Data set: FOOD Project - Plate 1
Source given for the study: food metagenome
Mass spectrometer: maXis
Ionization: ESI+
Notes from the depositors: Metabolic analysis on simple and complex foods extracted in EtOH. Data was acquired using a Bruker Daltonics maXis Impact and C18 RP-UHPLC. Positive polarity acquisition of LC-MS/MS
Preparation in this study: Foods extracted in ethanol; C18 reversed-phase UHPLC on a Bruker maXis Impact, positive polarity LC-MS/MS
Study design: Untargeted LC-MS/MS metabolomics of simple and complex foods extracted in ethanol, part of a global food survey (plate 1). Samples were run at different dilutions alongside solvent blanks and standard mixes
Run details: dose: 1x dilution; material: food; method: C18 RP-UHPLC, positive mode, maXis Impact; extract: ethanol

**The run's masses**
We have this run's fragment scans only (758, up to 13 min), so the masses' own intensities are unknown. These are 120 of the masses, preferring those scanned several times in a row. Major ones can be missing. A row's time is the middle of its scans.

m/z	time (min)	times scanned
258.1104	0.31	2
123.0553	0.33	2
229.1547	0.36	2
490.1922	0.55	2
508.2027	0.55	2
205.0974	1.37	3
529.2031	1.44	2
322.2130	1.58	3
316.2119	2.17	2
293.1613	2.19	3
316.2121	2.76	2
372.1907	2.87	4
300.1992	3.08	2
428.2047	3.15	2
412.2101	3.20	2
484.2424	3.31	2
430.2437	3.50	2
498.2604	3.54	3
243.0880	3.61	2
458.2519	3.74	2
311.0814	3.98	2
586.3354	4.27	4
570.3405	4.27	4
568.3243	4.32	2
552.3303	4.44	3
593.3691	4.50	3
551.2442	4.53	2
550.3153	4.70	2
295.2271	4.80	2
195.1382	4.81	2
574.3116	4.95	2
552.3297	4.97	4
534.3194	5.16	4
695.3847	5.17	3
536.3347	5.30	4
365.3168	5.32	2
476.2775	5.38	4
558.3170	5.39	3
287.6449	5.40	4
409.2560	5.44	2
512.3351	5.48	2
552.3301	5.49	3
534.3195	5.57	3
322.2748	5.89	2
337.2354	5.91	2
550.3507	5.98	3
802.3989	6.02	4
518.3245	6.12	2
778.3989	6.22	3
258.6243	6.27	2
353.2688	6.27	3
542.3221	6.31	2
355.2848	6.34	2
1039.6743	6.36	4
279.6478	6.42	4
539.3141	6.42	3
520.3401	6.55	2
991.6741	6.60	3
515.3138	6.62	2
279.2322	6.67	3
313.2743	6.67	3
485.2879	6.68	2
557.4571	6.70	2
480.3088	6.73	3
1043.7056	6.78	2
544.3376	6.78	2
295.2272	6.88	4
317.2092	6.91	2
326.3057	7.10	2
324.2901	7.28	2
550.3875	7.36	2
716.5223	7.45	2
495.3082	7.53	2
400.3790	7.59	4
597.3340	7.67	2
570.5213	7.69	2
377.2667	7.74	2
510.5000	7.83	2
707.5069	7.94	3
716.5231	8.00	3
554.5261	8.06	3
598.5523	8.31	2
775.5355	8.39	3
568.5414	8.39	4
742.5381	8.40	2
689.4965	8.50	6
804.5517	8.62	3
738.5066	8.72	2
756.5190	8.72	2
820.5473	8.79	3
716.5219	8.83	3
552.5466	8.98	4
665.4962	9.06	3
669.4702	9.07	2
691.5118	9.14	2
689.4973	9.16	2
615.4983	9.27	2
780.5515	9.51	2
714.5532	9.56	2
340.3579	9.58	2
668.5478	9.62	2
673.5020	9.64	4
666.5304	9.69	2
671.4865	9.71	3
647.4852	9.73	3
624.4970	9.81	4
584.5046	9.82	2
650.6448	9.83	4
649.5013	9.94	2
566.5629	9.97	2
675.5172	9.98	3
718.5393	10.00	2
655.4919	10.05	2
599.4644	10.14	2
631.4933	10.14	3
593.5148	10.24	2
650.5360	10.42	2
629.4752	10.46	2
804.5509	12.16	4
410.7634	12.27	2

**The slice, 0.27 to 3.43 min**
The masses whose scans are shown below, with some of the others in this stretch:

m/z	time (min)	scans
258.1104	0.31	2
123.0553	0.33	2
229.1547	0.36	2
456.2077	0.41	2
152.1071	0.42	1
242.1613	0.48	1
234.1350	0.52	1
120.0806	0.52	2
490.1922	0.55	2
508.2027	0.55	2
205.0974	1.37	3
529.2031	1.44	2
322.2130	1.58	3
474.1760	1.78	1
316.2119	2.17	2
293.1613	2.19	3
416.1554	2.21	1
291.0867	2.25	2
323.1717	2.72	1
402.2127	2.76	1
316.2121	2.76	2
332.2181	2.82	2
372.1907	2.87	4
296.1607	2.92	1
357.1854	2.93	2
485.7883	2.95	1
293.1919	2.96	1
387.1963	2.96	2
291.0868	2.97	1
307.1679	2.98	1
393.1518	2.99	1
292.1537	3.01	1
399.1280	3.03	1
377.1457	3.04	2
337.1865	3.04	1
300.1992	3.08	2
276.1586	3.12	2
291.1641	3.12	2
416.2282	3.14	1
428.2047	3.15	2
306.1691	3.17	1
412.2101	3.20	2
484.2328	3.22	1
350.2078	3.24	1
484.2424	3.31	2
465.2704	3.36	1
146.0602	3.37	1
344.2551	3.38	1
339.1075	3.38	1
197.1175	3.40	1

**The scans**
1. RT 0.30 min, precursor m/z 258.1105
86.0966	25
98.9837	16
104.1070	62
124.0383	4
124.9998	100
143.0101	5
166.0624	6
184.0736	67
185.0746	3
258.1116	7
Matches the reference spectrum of Glycero-3-phosphocholine. Formula C8H20NO6P, ion [M+H]+, structure C[N+](C)(C)CCOP(=O)([O-])OCC(O)CO.
Peak assignments: 86.0966 C5H12N+; 98.9837 H4O4P+; 104.1070 C5H14NO+ choline; 124.9998 C2H6O4P+; 166.0624 C5H13NO3P+ from *P(=O)([O-])OCC[N+](C)(C)C; 258.1116 C8H21NO6P+ (precursor)

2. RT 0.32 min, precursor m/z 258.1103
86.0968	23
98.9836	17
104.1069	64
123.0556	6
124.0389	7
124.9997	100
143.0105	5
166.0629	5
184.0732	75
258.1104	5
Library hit: Glycero-3-phosphocholine; C8H20NO6P; [M+H]+; C[N+](C)(C)CCOP(=O)([O-])OCC(O)CO. The spectrum does not separate it from LPE O-3:0 (CCCOCC(O)COP(=O)(O)OCCN).
Peak assignments: 86.0968 C5H12N+; 98.9836 H4O4P+; 104.1069 C5H14NO+; 124.9997 C2H6O4P+; 166.0629 C5H13NO3P+ (C3H8O3 lost); 258.1104 C8H21NO6P+ (precursor)

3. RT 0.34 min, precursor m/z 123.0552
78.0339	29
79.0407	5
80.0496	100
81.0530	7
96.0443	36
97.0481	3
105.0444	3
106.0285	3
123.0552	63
C6H6N2O, seen as [M+H]+; assigned to Nicotinamide, NC(=O)c1cccnc1. Confidence 0.91.
Ranked candidates for C6H6N2O [M+H]+: Nicotinamide, NC(=O)c1cccnc1 0.91; not listed 0.09
Peak assignments: 78.0339 C5H4N+ (CH3NO lost); 80.0496 C5H6N+ (HNCO lost); 96.0443 C5H6NO+ (HCN lost); 123.0552 C6H7N2O+ (precursor)

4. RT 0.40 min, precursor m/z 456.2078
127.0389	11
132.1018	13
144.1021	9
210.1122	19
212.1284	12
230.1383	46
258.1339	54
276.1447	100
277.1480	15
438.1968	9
Likely formula C18H33NO12 ([M+H]+, ion C18H34NO12+). Confidence 0.98.
Ranked candidates for C18H33NO12 [M+H]+: CC(C)CC(NCC1(O)OCC(O)C(OC2OC(CO)C(O)C(O)C2O)C1O)C(=O)O 0.23; CC(C)CC(NCC1(O)OC(CO)C(OC2OC(CO)C(O)C(O)C2O)C1O)C(=O)O 0.13; not listed 0.64
Peak assignments: 127.0389 C6H7O3+; 132.1018 C6H14NO2+; 144.1021 C7H14NO2+; 210.1122 C11H16NO3+; 212.1284 C11H18NO3+; 230.1383 C11H20NO4+; 258.1339 C12H20NO5+; 276.1447 C12H22NO6+; 438.1968 C18H32NO11+ (H2O lost)

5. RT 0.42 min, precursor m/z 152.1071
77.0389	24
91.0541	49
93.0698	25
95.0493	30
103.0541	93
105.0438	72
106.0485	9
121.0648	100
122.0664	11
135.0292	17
Composition C9H14NO+; not identified further. Confidence 1.00.
Peak assignments: 77.0389 C6H5+ (C3H9NO lost); 91.0541 C7H7+ (C2H7NO lost); 93.0698 C7H9+ (C2H5NO lost); 95.0493 C6H7O+ (C3H7N lost); 103.0541 C8H7+; 121.0648 C8H9O+ (CH5N lost)

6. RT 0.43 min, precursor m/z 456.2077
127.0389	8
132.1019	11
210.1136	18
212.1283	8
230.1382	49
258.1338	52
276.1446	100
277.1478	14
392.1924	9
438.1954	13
Likely formula C18H33NO12 ([M+H]+, ion C18H34NO12+). Confidence 0.98.
Ranked candidates for C18H33NO12 [M+H]+: CC(C)CC(NCC1(O)OCC(O)C(OC2OC(CO)C(O)C(O)C2O)C1O)C(=O)O 0.23; CC(C)CC(NCC1(O)OC(CO)C(OC2OC(CO)C(O)C(O)C2O)C1O)C(=O)O 0.13; not listed 0.64
Peak assignments: 127.0389 C6H7O3+; 132.1019 C6H14NO2+; 212.1283 C11H18NO3+; 230.1382 C11H20NO4+; 258.1338 C12H20NO5+; 276.1446 C12H22NO6+; 392.1924 C17H30NO9+ (CH2O2 + H2O lost)

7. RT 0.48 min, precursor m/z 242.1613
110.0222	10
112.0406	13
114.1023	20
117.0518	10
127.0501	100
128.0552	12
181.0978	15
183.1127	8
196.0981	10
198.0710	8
Fragments with one fitting formula: 127.0501 C5H7N2O2+, 114.1023 C5H12N3+. No formula scored well. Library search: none.

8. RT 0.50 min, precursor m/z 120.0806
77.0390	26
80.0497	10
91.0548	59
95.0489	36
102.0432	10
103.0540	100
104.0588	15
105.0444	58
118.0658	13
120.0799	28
Composition C8H10N+; not identified further. Confidence 1.00.
Peak assignments: 77.0390 C6H5+ (C2H5N lost); 80.0497 C5H6N+ (C3H4 lost); 91.0548 C7H7+ (CH3N lost); 103.0540 C8H7+ (NH3 lost); 120.0799 C8H10N+ (precursor)

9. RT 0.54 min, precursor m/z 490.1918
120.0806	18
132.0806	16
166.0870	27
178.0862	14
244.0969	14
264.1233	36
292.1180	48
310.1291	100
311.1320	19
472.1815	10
Likely formula C21H31NO12 ([M+H]+, ion C21H32NO12+). Confidence 0.99.
Ranked candidates for C21H31NO12 [M+H]+: O=C(O)C(Cc1ccccc1)NCC1(O)OCC(O)C(OC2OC(CO)C(O)C(O)C2O)C1O 0.24; O=C(O)C(Cc1ccccc1)NCC1(O)OC(CO)C(OC2OC(CO)C(O)C(O)C2O)C1O (in silico) 0.06; not listed 0.70
Peak assignments: 120.0806 C8H10N+; 132.0806 C9H10N+; 166.0870 C9H12NO2+; 178.0862 C10H12NO2+; 244.0969 C14H14NO3+; 264.1233 C14H18NO4+; 292.1180 C15H18NO5+; 310.1291 C15H20NO6+; 472.1815 C21H30NO11+ (H2O lost)

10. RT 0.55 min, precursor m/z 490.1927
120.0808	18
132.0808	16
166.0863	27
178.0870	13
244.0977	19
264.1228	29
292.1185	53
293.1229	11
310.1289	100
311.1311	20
Likely formula C21H31NO12 ([M+H]+, ion C21H32NO12+). Confidence 0.99.
Ranked candidates for C21H31NO12 [M+H]+: O=C(O)C(Cc1ccccc1)NCC1(O)OCC(O)C(OC2OC(CO)C(O)C(O)C2O)C1O 0.24; O=C(O)C(Cc1ccccc1)NCC1(O)OC(CO)C(OC2OC(CO)C(O)C(O)C2O)C1O (in silico) 0.06; not listed 0.70
Peak assignments: 120.0808 C8H10N+; 132.0808 C9H10N+; 166.0863 C9H12NO2+; 178.0870 C10H12NO2+; 244.0977 C14H14NO3+; 264.1228 C14H18NO4+; 292.1185 C15H18NO5+; 310.1289 C15H20NO6+

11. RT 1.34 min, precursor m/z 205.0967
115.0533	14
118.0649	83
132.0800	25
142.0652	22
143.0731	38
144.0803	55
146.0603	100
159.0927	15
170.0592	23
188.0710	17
Level 2: Tryptophan | C11H12N2O2 | [M+H]+ | C(=O)(O)C(N)Cc1c[nH]c2ccccc12.
Peak assignments: 115.0533 C9H7+ (C2H6N2O2 lost); 118.0649 C8H8N+ from *c1c[nH]c2ccccc12; 132.0800 C9H10N+ from *Cc1c[nH]c2ccccc12; 142.0652 C10H8N+ (CH5NO2 lost); 143.0731 C10H9N+•; 144.0803 C10H10N+ (CH3NO2 lost); 146.0603 C9H8NO+ (C2H5NO lost); 159.0927 C10H11N2+ tryptophan immonium; 170.0592 C11H8NO+ (H2O + NH3 lost); 188.0710 C11H10NO2+ (NH3 lost)

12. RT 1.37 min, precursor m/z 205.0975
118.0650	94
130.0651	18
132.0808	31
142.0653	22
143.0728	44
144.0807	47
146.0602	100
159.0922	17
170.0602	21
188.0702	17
C11H12N2O2, seen as [M+H]+. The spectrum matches Tryptophan, NC(Cc1c[nH]c2ccccc12)C(=O)O (MSI level 2).
Peak assignments: 118.0650 C8H8N+ from *c1c[nH]c2ccccc12; 130.0651 C9H8N+ indolylmethyl (quinolinium); 132.0808 C9H10N+ from *Cc1c[nH]c2ccccc12; 142.0653 C10H8N+ (CH5NO2 lost); 143.0728 C10H9N+•; 144.0807 C10H10N+ (CH3NO2 lost); 146.0602 C9H8NO+ (C2H5NO lost); 159.0922 C10H11N2+ tryptophan immonium; 170.0602 C11H8NO+ (H2O + NH3 lost); 188.0702 C11H10NO2+ (NH3 lost)

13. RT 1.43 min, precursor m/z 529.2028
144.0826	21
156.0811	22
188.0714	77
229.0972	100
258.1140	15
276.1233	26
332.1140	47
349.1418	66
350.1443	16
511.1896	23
Likely formula C23H32N2O12 ([M+H]+, ion C23H33N2O12+). Confidence 0.99.
Peak assignments: 156.0811 C11H10N+; 188.0714 C11H10NO2+; 229.0972 C13H13N2O2+; 276.1233 C15H18NO4+; 332.1140 C17H18NO6+

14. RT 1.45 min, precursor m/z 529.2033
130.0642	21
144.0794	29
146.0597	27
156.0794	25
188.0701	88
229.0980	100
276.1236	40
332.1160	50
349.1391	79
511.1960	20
Likely formula C23H32N2O12 ([M+H]+, ion C23H33N2O12+). Confidence 0.98.
Peak assignments: 146.0597 C9H8NO+; 188.0701 C11H10NO2+; 229.0980 C13H13N2O2+; 276.1236 C15H18NO4+; 332.1160 C20H16N2O3+•; 349.1391 C17H21N2O6+

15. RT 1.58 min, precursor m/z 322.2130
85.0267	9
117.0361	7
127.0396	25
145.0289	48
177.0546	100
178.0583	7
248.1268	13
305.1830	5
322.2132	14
Likely formula C17H27N3O3 ([M+H]+, ion C17H28N3O3+). Confidence 0.97.
Peak assignments: 127.0396 C6H7O3+; 145.0289 C9H5O2+; 177.0546 C10H9O3+; 322.2132 C17H28N3O3+ (precursor)

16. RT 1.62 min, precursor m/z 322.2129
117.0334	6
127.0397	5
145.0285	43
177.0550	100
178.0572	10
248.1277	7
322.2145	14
Likely formula C17H27N3O3 ([M+H]+, ion C17H28N3O3+). Confidence 0.98.
Peak assignments: 117.0334 C8H5O+; 127.0397 C6H7O3+; 145.0285 C9H5O2+; 177.0550 C10H9O3+; 248.1277 C14H18NO3+ (C3H10N2 lost); 322.2145 C17H28N3O3+ (precursor)

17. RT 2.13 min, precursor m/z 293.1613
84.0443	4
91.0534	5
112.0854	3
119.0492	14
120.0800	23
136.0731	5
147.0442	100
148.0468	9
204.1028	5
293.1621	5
Likely formula C14H20N4O3 ([M+H]+, ion C14H21N4O3+). Confidence 0.92.
Ranked candidates for C14H20N4O3 [M+H]+: N=C(N)NCC(O)CCNC(=O)C=Cc1ccc(O)cc1 0.18; NC(N)=NCCC(O)CNC(=O)C=Cc1ccc(O)cc1 0.04; not listed 0.78
Peak assignments: 84.0443 C4H6NO+; 91.0534 C7H7+; 119.0492 C8H7O+; 120.0800 C8H10N+; 147.0442 C9H7O2+; 204.1028 C12H14NO2+ (C2H7N3O lost); 293.1621 C14H21N4O3+ (precursor)

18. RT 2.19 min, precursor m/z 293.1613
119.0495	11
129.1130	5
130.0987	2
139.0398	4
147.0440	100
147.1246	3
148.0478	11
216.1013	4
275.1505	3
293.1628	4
Likely formula C14H20N4O3 ([M+H]+, ion C14H21N4O3+). Confidence 0.95.
Ranked candidates for C14H20N4O3 [M+H]+: N=C(N)NCC(O)CCNC(=O)C=Cc1ccc(O)cc1 0.19; NC(N)=NCCC(O)CNC(=O)C=Cc1ccc(O)cc1 0.04; not listed 0.77
Peak assignments: 119.0495 C8H7O+; 129.1130 C5H13N4+; 139.0398 C7H7O3+; 147.0440 C9H7O2+; 216.1013 C13H14NO2+ (CH7N3O lost); 293.1628 C14H21N4O3+ (precursor)

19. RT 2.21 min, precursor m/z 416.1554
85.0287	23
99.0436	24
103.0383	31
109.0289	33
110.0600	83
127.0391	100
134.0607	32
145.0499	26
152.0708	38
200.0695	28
Likely formula C18H25NO10 ([M+H]+, ion C18H26NO10+). Confidence 0.98. Likely class: Saccharolipids.
Ranked candidates for C18H25NO10 [M+H]+: CC(O)(CC(=O)O)CC(=O)OCC1OC(Oc2ccc(N)cc2)C(O)C(O)C1O (in silico) 0.10; not listed 0.90
Peak assignments: 85.0287 C4H5O2+; 99.0436 C5H7O2+; 103.0383 C4H7O3+; 109.0289 C6H5O2+; 110.0600 C6H8NO+; 127.0391 C6H7O3+; 134.0607 C8H8NO+; 145.0499 C6H9O4+; 152.0708 C8H10NO2+

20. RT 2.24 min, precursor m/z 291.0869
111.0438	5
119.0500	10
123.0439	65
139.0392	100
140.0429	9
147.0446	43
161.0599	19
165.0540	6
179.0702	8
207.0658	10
epicatechin, C15H14O6, [M+H]+, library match (level 2). SMILES Oc1cc(O)c2c(c1)OC(c1ccc(O)c(O)c1)C(O)C2 The isomer 3`,4,4`,5,7-Pentahydroxyflavan (Oc1cc(O)c2c(c1)OC(c1ccc(O)c(O)c1)CC2O) fits about as well.
Peak assignments: 111.0438 C6H7O2+; 119.0500 C8H7O+; 123.0439 C7H7O2+; 139.0392 C7H7O3+; 147.0446 C9H7O2+; 161.0599 C10H9O2+; 165.0540 C9H9O3+; 179.0702 C10H11O3+; 207.0658 C11H11O4+ (C4H4O2 lost)

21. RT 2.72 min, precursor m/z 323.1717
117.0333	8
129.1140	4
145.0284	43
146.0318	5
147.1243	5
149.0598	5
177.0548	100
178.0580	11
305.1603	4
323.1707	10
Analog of Feruloyl agmatine (COc1cc(C=CC(=O)NCCCCN=C(N)N)ccc1O); mass difference +15.9949, +O. Likely C15H22N4O4, observed as [M+H]+. Reads as an extra oxygen (hydroxylated or oxidized form). Treat the relationship as a lead only.
Peak assignments: 117.0333 C8H5O+; 145.0284 C9H5O2+; 147.1243 C5H15N4O+; 149.0598 C9H9O2+; 177.0548 C10H9O3+; 323.1707 C15H23N4O4+ (precursor)

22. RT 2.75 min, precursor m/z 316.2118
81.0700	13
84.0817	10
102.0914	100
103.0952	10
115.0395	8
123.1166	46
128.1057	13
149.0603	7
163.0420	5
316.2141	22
Likely formula C16H29NO5 ([M+H]+, ion C16H30NO5+). Confidence 0.90.
Ranked candidates for C16H29NO5 [M+H]+: COC(=O)CCC(=O)OCCN1C(C)(C)CC(O)CC1(C)C 0.11; CC1(C)CC(OC(=O)CCCC(=O)O)CC(C)(C)N1CCO (in silico) 0.03; COC(=O)CCC(=O)OC1CC(C)(C)N(CCO)C(C)(C)C1 (in silico) 0.03; not listed 0.83
Peak assignments: 81.0700 C6H9+; 84.0817 C5H10N+; 102.0914 C5H12NO+; 115.0395 C5H7O3+; 123.1166 C9H15+; 149.0603 C9H9O2+; 316.2141 C16H30NO5+ (precursor)

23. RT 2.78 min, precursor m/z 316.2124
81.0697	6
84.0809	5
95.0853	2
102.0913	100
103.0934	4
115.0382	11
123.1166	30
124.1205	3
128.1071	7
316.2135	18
Likely formula C16H29NO5 ([M+H]+, ion C16H30NO5+). Confidence 0.91.
Ranked candidates for C16H29NO5 [M+H]+: COC(=O)CCC(=O)OCCN1C(C)(C)CC(O)CC1(C)C 0.11; CC1(C)CC(OC(=O)CCCC(=O)O)CC(C)(C)N1CCO (in silico) 0.03; COC(=O)CCC(=O)OC1CC(C)(C)N(CCO)C(C)(C)C1 (in silico) 0.03; not listed 0.83
Peak assignments: 81.0697 C6H9+; 84.0809 C5H10N+; 102.0913 C5H12NO+; 115.0382 C5H7O3+; 123.1166 C9H15+; 128.1071 C7H14NO+; 316.2135 C16H30NO5+ (precursor)

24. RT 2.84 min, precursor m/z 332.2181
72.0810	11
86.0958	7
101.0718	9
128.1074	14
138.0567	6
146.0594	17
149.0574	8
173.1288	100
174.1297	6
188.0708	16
Likely formula C15H29N3O5 ([M+H]+, ion C15H30N3O5+). Confidence 0.96.
Ranked candidates for C15H29N3O5 [M+H]+: Thr-Val-Leu, CC(C)CC(NC(=O)C(NC(=O)C(N)C(C)O)C(C)C)C(=O)O 0.13; Thr-Val-Ile, CCC(C)C(NC(=O)C(NC(=O)C(N)C(C)O)C(C)C)C(=O)O 0.07; not listed 0.80
Peak assignments: 72.0810 C4H10N+; 86.0958 C5H12N+; 101.0718 C4H9N2O+; 128.1074 C7H14NO+; 146.0594 C9H8NO+; 173.1288 C8H17N2O2+

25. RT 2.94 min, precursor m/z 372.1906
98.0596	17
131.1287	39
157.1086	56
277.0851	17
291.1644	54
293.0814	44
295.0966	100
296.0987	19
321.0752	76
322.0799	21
Fragments with one fitting formula: 157.1086 C6H13N4O+, 131.1287 C5H15N4+. No formula scored well. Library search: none.

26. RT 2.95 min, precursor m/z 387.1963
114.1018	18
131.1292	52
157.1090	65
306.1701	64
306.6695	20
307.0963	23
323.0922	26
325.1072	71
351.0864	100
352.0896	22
Fragments with one fitting formula: 131.1292 C5H15N4+. No formula scored well. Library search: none.

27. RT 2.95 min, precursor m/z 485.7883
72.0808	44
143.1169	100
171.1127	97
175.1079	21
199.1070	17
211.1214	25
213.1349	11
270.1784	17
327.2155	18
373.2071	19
Fragments with one fitting formula: 171.1127 C8H15N2O2+, 72.0808 C4H10N+. No formula scored well. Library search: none.

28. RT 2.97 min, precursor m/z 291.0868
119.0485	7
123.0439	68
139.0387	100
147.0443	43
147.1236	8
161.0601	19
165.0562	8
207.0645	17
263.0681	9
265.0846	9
Likely epicatechin, Oc1cc(O)c2c(c1)OC(c1ccc(O)c(O)c1)C(O)C2 (C15H14O6, [M+H]+). Confidence 0.81.
Ranked candidates for C15H14O6 [M+H]+: epicatechin, Oc1cc(O)c2c(c1)OC(c1ccc(O)c(O)c1)C(O)C2 0.81; not listed 0.19
Peak assignments: 119.0485 C8H7O+; 123.0439 C7H7O2+; 139.0387 C7H7O3+; 147.0443 C9H7O2+; 161.0601 C10H9O2+; 207.0645 C11H11O4+ (C4H4O2 lost)

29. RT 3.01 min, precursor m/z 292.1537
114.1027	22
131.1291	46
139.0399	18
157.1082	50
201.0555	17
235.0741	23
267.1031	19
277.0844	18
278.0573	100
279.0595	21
Fragments with one fitting formula: 157.1082 C6H13N4O+, 131.1291 C5H15N4+, 114.1027 C5H12N3+. No formula scored well. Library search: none.

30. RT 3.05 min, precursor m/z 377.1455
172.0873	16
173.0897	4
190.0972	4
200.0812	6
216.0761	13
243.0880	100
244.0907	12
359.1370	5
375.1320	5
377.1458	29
[M+H]+ of C17H20N4O6. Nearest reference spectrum Riboflavin, c1c(C)c(C)cc2nc3c(=O)[nH]c(=O)nc-3n(CC(O)C(O)C(O)CO)c12; the fit is partial, so an isomer is as likely.
Peak assignments: 172.0873 C10H10N3+; 190.0972 C10H12N3O+; 200.0812 C11H10N3O+; 216.0761 C11H10N3O2+; 243.0880 C12H11N4O2+; 377.1458 C17H21N4O6+ (precursor)

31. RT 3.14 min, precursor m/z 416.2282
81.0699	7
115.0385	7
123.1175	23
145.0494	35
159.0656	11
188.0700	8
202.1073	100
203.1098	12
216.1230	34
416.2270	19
Likely formula C20H33NO8 ([M+H]+, ion C20H34NO8+). Confidence 0.91.
Peak assignments: 81.0699 C6H9+; 115.0385 C5H7O3+; 123.1175 C9H15+; 145.0494 C6H9O4+; 159.0656 C7H11O4+; 188.0700 C11H10NO2+; 202.1073 C9H16NO4+; 216.1230 C10H18NO4+; 416.2270 C20H34NO8+ (precursor)

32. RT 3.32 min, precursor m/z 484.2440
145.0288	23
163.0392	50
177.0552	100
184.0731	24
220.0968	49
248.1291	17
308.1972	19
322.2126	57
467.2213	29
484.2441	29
Composition C26H34N3O6+; not identified further. Confidence 1.00.
Peak assignments: 145.0288 C9H5O2+; 163.0392 C9H7O3+; 177.0552 C10H9O3+; 220.0968 C12H14NO3+; 248.1291 C14H18NO3+; 308.1972 C16H26N3O3+; 322.2126 C17H28N3O3+; 484.2441 C26H34N3O6+ (precursor)

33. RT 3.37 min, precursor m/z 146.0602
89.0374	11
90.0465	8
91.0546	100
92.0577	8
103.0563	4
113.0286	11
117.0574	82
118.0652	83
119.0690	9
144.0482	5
Composition C9H8NO+; not identified further. Confidence 1.00.
Peak assignments: 91.0546 C7H7+ (C2HNO lost); 117.0574 C8H7N+•; 118.0652 C8H8N+ (CO lost)

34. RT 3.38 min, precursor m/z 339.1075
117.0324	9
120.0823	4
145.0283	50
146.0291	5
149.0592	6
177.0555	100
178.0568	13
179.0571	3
Composition C16H19O8+; not identified further. Confidence 0.99.
Peak assignments: 145.0283 C9H5O2+; 149.0592 C9H9O2+; 177.0555 C10H9O3+

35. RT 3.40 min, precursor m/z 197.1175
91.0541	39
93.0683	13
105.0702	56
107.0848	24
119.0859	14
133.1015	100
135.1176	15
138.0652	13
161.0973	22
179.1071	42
Neutral formula C11H16O3 ([M+H]+); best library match Loliolide, SMILES CC1(C)CC(O)CC2(C)OC(=O)C=C12.
Peak assignments: 91.0541 C7H7+; 105.0702 C8H9+ (C3H8O3 lost); 107.0848 C8H11+ (C3H6O3 lost); 119.0859 C9H11+ (C2H6O3 lost); 133.1015 C10H13+ (CH2O2 + H2O lost); 135.1176 C10H15+ (CH2O3 lost); 179.1071 C11H15O2+ (H2O lost)

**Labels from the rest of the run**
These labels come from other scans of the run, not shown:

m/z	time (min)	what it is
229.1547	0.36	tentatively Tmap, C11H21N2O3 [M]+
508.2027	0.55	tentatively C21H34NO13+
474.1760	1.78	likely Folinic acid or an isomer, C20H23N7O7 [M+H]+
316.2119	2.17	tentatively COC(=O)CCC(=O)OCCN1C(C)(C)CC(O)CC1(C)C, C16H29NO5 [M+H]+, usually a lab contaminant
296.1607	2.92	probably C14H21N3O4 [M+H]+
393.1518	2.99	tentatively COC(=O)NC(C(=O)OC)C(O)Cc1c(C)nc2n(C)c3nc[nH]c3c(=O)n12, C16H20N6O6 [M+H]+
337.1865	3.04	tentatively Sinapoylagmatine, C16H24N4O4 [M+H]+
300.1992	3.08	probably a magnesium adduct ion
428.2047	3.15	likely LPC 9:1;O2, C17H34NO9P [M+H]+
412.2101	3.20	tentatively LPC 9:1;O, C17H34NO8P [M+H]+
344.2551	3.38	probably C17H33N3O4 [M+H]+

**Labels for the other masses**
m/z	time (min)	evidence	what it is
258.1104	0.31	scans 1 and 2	putatively Glycero-3-phosphocholine, C8H20NO6P [M+H]+
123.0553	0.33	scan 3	Nicotinamide, C6H6N2O [M+H]+
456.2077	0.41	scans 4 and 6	probably C18H33NO12 [M+H]+
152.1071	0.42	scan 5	C9H14NO+
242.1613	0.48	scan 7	unknown
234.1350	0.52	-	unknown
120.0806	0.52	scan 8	C8H10N+
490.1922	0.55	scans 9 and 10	probably C21H31NO12 [M+H]+
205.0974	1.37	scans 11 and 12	putatively Tryptophan, C11H12N2O2 [M+H]+
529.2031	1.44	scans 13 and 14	probably C23H32N2O12 [M+H]+
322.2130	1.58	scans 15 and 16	probably C17H27N3O3 [M+H]+
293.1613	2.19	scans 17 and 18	probably C14H20N4O3 [M+H]+
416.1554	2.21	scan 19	probably C18H25NO10 [M+H]+
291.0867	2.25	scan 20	putatively epicatechin or an isomer, C15H14O6 [M+H]+
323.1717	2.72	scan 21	probably C15H22N4O4 [M+H]+
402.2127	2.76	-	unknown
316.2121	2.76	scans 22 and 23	probably C16H29NO5 [M+H]+
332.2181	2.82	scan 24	probably C15H29N3O5 [M+H]+
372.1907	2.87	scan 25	unknown
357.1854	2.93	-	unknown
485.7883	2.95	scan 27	unknown
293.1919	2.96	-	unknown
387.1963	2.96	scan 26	unknown
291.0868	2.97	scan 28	likely epicatechin, C15H14O6 [M+H]+
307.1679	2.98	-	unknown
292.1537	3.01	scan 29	unknown
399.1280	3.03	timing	probably [M+Na]+ of the molecule that gives 377.1457 (tentatively Riboflavin or an isomer)
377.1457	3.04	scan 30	tentatively Riboflavin or an isomer, C17H20N4O6 [M+H]+
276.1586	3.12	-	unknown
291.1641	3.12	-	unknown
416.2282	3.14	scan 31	probably C20H33NO8 [M+H]+
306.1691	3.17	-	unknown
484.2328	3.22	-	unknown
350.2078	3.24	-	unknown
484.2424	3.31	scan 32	C26H34N3O6+
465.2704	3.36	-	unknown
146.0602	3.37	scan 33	C9H8NO+
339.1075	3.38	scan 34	C16H19O8+
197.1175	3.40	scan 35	putatively Loliolide, C11H16O3 [M+H]+

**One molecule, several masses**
- At 3.04 min, 2 masses probably come from one molecule, tentatively Riboflavin or an isomer (C17H20N4O6): 377.1457 [M+H]+ and 399.1280 [M+Na]+.